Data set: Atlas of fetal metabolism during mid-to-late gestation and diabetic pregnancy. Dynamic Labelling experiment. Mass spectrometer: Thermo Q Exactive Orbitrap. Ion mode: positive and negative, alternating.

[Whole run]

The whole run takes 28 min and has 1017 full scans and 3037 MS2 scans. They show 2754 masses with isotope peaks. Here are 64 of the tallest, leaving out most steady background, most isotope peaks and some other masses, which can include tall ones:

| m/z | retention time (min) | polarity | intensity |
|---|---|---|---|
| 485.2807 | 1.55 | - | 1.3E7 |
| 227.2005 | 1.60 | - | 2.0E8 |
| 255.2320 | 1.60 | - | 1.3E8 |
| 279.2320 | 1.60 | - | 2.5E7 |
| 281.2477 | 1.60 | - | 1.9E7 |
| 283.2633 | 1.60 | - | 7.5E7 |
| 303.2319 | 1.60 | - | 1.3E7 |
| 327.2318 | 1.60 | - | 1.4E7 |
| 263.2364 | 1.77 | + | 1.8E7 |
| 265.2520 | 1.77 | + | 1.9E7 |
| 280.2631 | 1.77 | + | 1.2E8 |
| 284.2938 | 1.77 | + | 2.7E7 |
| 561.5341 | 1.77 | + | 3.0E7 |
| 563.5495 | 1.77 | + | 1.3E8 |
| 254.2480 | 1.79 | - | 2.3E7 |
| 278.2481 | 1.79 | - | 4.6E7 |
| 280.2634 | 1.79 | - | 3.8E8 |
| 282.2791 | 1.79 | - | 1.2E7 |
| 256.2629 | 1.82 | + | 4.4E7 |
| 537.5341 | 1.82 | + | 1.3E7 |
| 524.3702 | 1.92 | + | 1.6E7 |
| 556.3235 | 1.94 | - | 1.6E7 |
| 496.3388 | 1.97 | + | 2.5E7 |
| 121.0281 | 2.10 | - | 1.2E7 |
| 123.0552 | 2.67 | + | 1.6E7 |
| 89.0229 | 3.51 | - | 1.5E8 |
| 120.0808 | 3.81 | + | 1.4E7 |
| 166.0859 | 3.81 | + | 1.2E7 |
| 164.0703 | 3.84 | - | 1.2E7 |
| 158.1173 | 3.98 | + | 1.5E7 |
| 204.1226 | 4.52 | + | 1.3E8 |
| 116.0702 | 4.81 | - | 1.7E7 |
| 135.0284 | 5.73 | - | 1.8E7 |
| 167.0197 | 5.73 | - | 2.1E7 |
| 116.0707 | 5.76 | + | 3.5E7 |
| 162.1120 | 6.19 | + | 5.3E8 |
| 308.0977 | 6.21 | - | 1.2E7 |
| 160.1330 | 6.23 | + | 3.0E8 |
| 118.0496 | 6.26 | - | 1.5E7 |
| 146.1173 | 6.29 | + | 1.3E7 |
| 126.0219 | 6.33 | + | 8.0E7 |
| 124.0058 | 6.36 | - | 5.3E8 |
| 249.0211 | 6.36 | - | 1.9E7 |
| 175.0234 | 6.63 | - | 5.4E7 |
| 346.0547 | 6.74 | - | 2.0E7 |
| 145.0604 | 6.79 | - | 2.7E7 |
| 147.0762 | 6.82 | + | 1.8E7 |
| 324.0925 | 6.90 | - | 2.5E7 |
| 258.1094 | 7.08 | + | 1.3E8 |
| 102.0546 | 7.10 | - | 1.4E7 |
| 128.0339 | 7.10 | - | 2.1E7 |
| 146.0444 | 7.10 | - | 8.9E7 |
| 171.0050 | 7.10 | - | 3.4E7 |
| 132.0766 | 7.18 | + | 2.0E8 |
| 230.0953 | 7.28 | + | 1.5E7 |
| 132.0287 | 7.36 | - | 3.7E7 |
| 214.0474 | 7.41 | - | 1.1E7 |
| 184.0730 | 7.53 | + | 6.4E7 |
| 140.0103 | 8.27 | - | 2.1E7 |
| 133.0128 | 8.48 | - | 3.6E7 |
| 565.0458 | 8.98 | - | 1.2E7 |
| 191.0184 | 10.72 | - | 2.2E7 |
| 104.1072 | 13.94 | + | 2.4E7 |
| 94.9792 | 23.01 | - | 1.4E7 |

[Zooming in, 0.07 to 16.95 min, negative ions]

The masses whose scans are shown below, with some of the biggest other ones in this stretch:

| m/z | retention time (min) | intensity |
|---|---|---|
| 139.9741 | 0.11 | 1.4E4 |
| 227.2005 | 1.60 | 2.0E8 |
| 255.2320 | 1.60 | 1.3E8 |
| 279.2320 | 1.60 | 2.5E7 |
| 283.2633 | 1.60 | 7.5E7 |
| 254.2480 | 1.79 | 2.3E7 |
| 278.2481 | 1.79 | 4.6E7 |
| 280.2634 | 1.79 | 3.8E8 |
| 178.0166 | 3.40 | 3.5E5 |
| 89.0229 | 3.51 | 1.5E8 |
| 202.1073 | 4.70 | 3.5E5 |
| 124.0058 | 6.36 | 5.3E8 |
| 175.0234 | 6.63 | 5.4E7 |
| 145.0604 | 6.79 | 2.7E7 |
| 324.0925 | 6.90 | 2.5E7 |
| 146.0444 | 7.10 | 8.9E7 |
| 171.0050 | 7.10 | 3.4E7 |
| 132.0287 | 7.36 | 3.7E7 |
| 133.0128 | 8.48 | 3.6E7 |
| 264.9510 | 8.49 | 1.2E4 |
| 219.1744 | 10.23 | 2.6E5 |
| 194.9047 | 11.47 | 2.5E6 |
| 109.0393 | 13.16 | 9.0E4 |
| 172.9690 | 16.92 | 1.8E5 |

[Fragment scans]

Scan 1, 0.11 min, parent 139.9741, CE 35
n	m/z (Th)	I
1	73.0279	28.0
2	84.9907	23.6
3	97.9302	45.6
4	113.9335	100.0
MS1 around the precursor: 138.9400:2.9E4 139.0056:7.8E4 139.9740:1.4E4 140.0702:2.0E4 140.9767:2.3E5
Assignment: Reads as inorganic or metal-containing ion. The spectrum may be mixed.

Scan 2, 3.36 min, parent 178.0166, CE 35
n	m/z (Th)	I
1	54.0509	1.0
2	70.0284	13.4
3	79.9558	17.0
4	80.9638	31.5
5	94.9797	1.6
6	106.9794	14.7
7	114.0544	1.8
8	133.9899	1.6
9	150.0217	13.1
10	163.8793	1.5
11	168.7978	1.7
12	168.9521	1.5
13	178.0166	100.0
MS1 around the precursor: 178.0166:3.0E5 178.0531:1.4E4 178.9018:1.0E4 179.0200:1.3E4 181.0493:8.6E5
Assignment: Mass differences fit CO to 150.0217. Likely formula C5H9NO4S ([M-H]-, ion C5H8NO4S-).

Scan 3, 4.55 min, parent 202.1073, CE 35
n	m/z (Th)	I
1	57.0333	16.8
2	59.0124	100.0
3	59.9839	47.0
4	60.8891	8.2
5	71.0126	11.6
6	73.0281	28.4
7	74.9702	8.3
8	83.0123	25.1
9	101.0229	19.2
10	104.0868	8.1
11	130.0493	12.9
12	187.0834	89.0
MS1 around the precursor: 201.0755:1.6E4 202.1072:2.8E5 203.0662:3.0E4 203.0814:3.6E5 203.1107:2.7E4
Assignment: Likely formula C9H17NO4 ([M-H]-, ion C9H16NO4-).

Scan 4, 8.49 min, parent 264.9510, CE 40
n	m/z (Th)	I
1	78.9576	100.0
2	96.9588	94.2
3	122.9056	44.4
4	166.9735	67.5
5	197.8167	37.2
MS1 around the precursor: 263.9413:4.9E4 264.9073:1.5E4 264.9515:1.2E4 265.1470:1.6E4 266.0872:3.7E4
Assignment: Ion formula probably C3H7O10P2-. The spectrum may be mixed.

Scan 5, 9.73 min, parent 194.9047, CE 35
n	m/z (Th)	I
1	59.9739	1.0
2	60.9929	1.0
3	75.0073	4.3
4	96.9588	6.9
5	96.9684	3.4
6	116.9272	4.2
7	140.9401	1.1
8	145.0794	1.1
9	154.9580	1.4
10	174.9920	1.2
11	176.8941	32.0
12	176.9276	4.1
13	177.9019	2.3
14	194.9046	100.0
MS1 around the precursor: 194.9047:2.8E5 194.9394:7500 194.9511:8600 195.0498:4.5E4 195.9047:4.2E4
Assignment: Reads as inorganic or metal-containing ion.

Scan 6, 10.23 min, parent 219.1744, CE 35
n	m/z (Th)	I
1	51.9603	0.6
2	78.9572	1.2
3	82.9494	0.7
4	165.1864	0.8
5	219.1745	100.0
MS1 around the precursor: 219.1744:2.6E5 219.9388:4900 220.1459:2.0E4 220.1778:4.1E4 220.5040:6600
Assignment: Ion formula probably C15H23O-.

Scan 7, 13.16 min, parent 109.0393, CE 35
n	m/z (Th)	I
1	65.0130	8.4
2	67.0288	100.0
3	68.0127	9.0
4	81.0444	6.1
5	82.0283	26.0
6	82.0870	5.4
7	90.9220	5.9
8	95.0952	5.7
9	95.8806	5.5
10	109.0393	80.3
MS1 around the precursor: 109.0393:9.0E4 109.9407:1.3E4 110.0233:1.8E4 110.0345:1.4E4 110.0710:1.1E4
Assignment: Mass differences fit HCN to 82.0283, C2H2O to 67.0288. No formula scored well. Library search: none.

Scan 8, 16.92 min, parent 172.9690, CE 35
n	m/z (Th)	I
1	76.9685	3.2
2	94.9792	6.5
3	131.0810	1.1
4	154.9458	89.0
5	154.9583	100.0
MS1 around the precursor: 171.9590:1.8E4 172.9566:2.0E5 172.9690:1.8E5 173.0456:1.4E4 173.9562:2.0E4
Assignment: Reads as inorganic or metal-containing ion. The spectrum may be mixed.

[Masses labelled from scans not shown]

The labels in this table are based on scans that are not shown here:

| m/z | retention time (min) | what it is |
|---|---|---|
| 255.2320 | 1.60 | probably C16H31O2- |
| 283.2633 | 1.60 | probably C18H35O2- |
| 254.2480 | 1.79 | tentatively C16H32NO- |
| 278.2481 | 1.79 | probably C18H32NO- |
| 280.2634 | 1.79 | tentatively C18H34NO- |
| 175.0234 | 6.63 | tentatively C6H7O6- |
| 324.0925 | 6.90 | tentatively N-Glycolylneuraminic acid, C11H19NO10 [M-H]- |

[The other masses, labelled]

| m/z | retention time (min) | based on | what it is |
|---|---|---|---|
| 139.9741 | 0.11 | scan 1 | probably an inorganic or metal-containing ion |
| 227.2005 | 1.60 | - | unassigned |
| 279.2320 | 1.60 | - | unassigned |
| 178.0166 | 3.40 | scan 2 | probably C5H9NO4S [M-H]- |
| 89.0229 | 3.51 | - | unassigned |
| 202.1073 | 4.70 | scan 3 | probably C9H17NO4 [M-H]- |
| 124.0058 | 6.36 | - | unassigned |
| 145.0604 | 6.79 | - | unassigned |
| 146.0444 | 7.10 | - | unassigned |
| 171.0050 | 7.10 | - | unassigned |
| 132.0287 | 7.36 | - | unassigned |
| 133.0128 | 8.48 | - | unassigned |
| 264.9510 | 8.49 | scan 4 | tentatively C3H7O10P2- (the spectrum may be mixed) |
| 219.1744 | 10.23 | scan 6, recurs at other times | tentatively C15H23O- (perhaps background, or a peak's tail) |
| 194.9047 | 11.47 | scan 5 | probably an inorganic or metal-containing ion |
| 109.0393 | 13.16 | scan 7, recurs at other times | unassigned (perhaps background, or a peak's tail) |
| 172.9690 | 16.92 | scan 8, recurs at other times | probably an inorganic or metal-containing ion (perhaps background, or a peak's tail) |